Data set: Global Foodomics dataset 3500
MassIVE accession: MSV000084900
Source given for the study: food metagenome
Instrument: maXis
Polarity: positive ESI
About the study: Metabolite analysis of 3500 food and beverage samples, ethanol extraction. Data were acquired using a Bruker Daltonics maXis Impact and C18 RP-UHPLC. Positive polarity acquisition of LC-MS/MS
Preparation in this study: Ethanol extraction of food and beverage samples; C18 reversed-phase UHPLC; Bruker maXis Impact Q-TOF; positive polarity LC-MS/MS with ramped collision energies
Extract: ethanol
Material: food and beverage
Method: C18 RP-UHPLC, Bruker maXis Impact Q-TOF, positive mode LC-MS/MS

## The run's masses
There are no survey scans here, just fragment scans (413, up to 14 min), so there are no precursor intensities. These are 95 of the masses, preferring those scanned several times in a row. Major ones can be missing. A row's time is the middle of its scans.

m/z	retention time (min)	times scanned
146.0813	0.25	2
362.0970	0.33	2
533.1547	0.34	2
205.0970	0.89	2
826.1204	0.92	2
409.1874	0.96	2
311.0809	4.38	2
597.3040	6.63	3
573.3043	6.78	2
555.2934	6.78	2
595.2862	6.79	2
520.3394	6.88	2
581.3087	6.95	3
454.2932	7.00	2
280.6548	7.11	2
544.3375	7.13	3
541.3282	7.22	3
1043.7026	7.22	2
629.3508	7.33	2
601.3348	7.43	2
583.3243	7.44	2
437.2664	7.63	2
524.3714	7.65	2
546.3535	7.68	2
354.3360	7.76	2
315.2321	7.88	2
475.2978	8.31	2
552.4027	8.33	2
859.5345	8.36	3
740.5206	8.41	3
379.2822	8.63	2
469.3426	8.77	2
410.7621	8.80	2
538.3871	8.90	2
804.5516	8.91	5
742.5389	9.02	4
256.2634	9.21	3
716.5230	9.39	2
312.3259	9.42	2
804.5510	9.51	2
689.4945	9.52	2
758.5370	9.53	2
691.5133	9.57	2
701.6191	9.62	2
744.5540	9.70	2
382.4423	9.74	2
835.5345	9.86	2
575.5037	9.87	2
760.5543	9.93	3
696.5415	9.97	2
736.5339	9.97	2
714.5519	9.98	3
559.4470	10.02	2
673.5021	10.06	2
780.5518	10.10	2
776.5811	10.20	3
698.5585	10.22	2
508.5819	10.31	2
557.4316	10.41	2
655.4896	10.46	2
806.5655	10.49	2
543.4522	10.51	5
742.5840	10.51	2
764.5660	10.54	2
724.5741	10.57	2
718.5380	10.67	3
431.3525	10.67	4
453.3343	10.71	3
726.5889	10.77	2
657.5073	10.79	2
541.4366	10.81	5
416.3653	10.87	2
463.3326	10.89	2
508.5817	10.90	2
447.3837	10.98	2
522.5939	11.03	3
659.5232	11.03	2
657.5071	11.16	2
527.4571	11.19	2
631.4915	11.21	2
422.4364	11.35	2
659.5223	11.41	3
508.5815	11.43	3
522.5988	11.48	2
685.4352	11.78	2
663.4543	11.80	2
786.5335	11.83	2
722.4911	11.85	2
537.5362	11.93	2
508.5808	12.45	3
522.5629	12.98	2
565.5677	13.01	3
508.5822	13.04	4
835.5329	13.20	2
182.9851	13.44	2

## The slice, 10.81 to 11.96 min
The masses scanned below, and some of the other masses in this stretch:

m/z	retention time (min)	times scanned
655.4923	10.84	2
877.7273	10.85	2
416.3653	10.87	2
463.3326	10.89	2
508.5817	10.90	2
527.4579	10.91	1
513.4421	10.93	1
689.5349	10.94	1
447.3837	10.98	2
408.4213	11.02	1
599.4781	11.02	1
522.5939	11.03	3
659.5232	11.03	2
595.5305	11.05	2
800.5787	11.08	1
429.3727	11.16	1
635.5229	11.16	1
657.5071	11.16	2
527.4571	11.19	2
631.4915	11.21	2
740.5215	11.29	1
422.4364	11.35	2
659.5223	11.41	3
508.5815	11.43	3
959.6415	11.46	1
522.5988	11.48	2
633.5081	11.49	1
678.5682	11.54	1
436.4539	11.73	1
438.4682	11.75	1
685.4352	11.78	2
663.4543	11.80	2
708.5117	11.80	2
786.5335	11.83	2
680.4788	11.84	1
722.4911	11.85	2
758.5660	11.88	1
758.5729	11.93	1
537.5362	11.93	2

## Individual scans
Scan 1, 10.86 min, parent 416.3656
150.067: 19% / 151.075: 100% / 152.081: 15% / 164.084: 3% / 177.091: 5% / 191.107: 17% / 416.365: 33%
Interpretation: Candidate ion formulas, none certain: C24H51NO2P+, score 0.12.

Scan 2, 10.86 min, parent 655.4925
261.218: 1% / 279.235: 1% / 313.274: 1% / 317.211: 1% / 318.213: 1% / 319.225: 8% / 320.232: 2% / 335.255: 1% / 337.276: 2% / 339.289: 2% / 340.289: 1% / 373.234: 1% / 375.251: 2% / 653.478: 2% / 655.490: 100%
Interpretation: Likely formula C39H68O6 ([M+Na]+, ion C39H68NaO6+).
Assigned peaks:
- 655.490 precursor
- 375.251 C21H36NaO4+
- 373.234 C21H34NaO4+
- 339.289 C21H39O3+
- 319.225 C18H32NaO3+
- 317.211 C20H29O3+
- 313.274 C19H37O3+
- 261.218 C16H30NaO+

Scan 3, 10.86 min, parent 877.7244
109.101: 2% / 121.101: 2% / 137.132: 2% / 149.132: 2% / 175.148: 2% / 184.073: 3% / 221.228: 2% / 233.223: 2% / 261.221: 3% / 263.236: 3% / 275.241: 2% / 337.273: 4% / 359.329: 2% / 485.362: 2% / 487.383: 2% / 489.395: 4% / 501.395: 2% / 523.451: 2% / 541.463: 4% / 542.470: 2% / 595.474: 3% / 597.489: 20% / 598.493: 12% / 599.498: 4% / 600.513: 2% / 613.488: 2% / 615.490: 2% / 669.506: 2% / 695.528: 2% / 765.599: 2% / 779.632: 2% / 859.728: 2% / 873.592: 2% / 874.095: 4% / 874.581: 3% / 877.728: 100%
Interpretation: Best ion formula, uncertain: C55H98NaO6+.
Assigned peaks:
- 877.728 precursor
- 669.506 C40H70NaO6+
- 598.493 C37H67NaO4+•
- 597.489 C39H65O4+
- 595.474 C39H63O4+
- 541.463 C36H61O3+
- 501.395 C32H53O4+
- 489.395 C31H53O4+
- 359.329 C23H44NaO+
- 337.273 C21H37O3+
- 263.236 C16H32NaO+
- 261.221 C18H29O+
- 175.148 C13H19+
- 149.132 C11H17+
- 137.132 C10H17+
- 121.101 C9H13+
- 109.101 C8H13+

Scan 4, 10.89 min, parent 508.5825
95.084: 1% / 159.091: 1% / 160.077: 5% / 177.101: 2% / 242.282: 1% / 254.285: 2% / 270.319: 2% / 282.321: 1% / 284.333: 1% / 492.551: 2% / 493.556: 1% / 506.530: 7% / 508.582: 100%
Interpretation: Composition C35H74N+; not identified further. A better scan would help confirm this.

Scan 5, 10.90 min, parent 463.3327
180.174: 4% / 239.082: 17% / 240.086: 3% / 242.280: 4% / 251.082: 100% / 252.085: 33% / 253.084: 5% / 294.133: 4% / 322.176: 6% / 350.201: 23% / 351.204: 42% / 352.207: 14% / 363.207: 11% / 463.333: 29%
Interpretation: [M+H]+ of C30H42N2O2; a weak lead is 1,4-bis(octylamino)anthracene-9,10-dione, CCCCCCCCNc1ccc(NCCCCCCCC)c2c1C(=O)c1ccccc1C2=O or something close to it. A better scan would help confirm this.
Assigned peaks:
- 463.333 precursor
- 363.207 C23H27N2O2+
- 251.082 C15H11N2O2+
- 239.082 C14H11N2O2+
Possible structures for C30H42N2O2 [M+H]+ (probability):
- 0.23 1,4-bis(octylamino)anthracene-9,10-dione, CCCCCCCCNc1ccc(NCCCCCCCC)c2c1C(=O)c1ccccc1C2=O
- 0.23 1,4-bis(2-ethylhexylamino)anthracene-9,10-dione, CCCCC(CC)CNc1ccc(NCC(CC)CCCC)c2c1C(=O)c1ccccc1C2=O
- 0.54 none of these

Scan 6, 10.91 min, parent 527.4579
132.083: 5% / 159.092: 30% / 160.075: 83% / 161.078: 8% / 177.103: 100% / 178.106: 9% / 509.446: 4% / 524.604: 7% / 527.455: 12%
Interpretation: [M+H]+ of C34H58N2O2; probably N-lignoceroyl-5-hydroxytryptamide, CCCCCCCCCCCCCCCCCCCCCCCC(=O)NCCc1c[nH]c2ccc(O)cc12 or a near isomer. Class: Indoles and derivatives.
Assigned peaks:
- 527.455 precursor
- 509.446 C34H57N2O+ (H2O lost)
- 177.103 C10H13N2O+
- 160.075 C10H10NO+
- 159.092 C10H11N2+

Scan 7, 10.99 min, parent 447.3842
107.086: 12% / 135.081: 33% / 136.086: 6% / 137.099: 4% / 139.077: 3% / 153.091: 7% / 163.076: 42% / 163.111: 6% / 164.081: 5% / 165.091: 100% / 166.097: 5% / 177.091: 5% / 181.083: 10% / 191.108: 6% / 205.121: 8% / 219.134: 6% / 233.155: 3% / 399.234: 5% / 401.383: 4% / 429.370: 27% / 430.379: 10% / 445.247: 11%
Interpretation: Likely formula C29H50O3 ([M+H]+, ion C29H51O3+). A better scan would help confirm this.
Assigned peaks:
- 177.091 C11H13O2+
- 165.091 C10H13O2+
- 163.076 C10H11O2+
- 153.091 C9H13O2+
- 135.081 C9H11O+
- 107.086 C8H11+
Possible structures for C29H50O3 [M+H]+ (probability):
- 0.24 Tocopherylquinone, CC1=C(C)C(=O)C(CCC(C)(O)CCCC(C)CCCC(C)CCCC(C)C)=C(C)C1=O
- 0.13 Cc1c(O)c(C)c2c(c1CO)OC(C)(CCCC(C)CCCC(C)CCCC(C)C)CC2
- 0.07 CC1=C(C)C2(O)OC(C)(CCCC(C)CCCC(C)CCCC(C)C)CCC2=C(C)C1=O
- 0.07 CC1=C(C)C2=C(CCC(C)(CCCC(C)CCCC(C)CCCC(C)C)O2)C(C)(O)C1=O
- 0.06 CCCCCCCCCCCCCCCCC1(C)CCC2=C(C)C(=O)C(C)=C(C)C2(O)O1
- 0.43 none of these

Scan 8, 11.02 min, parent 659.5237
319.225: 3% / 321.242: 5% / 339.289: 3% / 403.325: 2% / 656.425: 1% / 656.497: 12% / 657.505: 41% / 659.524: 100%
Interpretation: Composition C39H72NaO6+; not identified further.

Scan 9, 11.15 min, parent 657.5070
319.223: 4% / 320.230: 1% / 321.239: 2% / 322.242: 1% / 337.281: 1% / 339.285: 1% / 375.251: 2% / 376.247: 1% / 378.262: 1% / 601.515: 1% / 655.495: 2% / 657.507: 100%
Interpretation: Composition C39H70NaO6+; not identified further. A better scan would help confirm this.

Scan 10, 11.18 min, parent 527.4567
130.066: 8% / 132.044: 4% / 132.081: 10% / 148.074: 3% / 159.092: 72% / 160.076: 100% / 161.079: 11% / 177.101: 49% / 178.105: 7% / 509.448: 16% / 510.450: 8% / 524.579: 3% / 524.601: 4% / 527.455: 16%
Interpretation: [M+H]+ of C34H58N2O2; probably N-lignoceroyl-5-hydroxytryptamide, CCCCCCCCCCCCCCCCCCCCCCCC(=O)NCCc1c[nH]c2ccc(O)cc12 or a near isomer.
Assigned peaks:
- 527.455 precursor
- 509.448 C34H57N2O+ (H2O lost)
- 160.076 C10H10NO+
- 159.092 C10H11N2+
- 132.081 C9H10N+
- 130.066 C9H8N+

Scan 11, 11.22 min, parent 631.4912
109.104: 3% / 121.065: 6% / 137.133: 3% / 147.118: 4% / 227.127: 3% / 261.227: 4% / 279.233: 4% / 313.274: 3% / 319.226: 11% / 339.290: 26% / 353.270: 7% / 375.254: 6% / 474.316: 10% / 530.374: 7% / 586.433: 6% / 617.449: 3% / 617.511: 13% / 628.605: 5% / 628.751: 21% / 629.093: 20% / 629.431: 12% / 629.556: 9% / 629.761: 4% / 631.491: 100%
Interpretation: Composition C37H68NaO6+; not identified further. A better scan would help confirm this.

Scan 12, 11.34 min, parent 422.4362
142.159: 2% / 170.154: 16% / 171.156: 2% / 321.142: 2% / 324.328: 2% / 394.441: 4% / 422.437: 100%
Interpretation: Composition C28H56NO+; not identified further. A better scan would help confirm this.
Assigned peaks:
- 422.437 precursor
- 394.441 C27H56N+ (CO lost)
- 170.154 C10H20NO+
- 142.159 C9H20N+
Possible structures for C28H55NO [M+H]+ (probability):
- 0.10 N-octadecyldec-9-enamide, C=CCCCCCCCC(=O)NCCCCCCCCCCCCCCCCCC
- 0.03 2-methyl-N-octadecylnon-8-enamide, C=CCCCCCC(C)C(=O)NCCCCCCCCCCCCCCCCCC
- 0.87 none of these

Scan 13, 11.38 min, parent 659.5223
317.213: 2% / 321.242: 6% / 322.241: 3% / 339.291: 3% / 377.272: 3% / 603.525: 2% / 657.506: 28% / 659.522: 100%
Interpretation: Composition C39H72NaO6+; not identified further.

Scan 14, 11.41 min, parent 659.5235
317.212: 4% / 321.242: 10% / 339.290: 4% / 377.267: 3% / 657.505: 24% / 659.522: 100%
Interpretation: Best ion formula, uncertain: C39H72NaO6+. A better scan would help confirm this.

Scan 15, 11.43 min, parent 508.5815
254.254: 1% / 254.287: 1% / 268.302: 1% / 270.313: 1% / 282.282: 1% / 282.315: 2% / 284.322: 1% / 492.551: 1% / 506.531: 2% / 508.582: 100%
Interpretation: Likely formula C35H74N ([M]+, ion C35H74N+).

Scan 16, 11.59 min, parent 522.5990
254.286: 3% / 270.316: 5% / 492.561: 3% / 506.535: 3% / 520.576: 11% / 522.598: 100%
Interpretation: Composition C36H76N+; not identified further. A better scan would help confirm this.

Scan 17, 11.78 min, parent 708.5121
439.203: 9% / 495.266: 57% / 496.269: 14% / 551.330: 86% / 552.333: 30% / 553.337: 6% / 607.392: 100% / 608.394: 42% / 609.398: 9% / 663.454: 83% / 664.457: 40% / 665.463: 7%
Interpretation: Candidate ion formulas, none certain: C44H71NO4P+, score 0.15. Neutral losses: C2H7N to 663.454.

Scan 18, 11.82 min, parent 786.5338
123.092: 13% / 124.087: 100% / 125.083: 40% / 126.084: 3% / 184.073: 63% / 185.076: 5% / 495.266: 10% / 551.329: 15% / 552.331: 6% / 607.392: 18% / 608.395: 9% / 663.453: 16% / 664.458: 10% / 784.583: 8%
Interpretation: By mass alone: 125.083 C5H9N4+, 124.087 C6H10N3+, 123.092 C7H11N2+.

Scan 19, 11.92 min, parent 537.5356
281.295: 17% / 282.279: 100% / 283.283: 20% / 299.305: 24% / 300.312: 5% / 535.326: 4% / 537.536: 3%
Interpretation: [M+H]+ of C34H68N2O2; a weak lead is N-[2-(hexadecanoylamino)ethyl]hexadecanamide, CCCCCCCCCCCCCCCC(=O)NCCNC(=O)CCCCCCCCCCCCCCC or something close to it.
Assigned peaks:
- 537.536 precursor
- 299.305 C18H39N2O+
- 282.279 C18H36NO+
- 281.295 C18H37N2+

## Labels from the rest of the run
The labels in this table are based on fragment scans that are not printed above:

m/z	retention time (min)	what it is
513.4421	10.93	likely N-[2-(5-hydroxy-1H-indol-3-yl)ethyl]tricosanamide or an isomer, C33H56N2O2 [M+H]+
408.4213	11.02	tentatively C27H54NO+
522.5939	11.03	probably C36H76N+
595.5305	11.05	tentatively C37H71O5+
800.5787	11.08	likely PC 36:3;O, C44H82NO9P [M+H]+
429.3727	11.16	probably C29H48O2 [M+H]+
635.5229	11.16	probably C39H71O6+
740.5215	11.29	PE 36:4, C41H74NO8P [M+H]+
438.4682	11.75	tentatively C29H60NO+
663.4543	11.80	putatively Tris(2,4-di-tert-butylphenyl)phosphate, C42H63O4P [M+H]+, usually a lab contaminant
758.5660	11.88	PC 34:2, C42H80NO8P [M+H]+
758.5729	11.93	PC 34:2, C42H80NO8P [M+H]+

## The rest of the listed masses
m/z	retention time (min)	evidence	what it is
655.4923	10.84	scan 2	probably C39H68O6 [M+Na]+
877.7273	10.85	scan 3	tentatively C55H98NaO6+
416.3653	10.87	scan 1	unlabelled
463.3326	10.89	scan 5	tentatively 1,4-bis(octylamino)anthracene-9,10-dione or an isomer, C30H42N2O2 [M+H]+, usually a lab contaminant
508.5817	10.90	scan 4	probably C35H74N+
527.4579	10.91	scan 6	likely N-lignoceroyl-5-hydroxytryptamide or an isomer, C34H58N2O2 [M+H]+
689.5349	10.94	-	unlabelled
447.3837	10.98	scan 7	probably C29H50O3 [M+H]+
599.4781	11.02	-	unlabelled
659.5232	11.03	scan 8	probably C39H72NaO6+
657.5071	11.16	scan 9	probably C39H70NaO6+
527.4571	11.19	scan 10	likely N-lignoceroyl-5-hydroxytryptamide or an isomer, C34H58N2O2 [M+H]+
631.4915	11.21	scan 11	probably C37H68NaO6+
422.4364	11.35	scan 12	probably C28H56NO+
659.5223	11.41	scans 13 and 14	probably C39H72NaO6+
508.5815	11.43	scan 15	probably C35H74N [M]+
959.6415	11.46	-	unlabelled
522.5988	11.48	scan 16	probably C36H76N+
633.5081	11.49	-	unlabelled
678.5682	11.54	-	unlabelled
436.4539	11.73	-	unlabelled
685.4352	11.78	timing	probably [M+Na]+ of the molecule that gives 663.4543 (putatively Tris(2,4-di-tert-butylphenyl)phosphate), usually a lab contaminant
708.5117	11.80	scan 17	unlabelled
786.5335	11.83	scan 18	unlabelled
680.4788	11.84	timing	probably [M+NH4]+ of the molecule that gives 663.4543 (putatively Tris(2,4-di-tert-butylphenyl)phosphate), usually a lab contaminant
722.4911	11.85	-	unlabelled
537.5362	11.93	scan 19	tentatively N-[2-(hexadecanoylamino)ethyl]hexadecanamide or an isomer, C34H68N2O2 [M+H]+, usually a lab contaminant

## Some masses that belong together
- At 11.80 min, 3 masses probably come from one molecule, putatively Tris(2,4-di-tert-butylphenyl)phosphate (C42H63O4P), usually a lab contaminant: 663.4543 [M+H]+, 685.4352 [M+Na]+ and 680.4788 [M+NH4]+.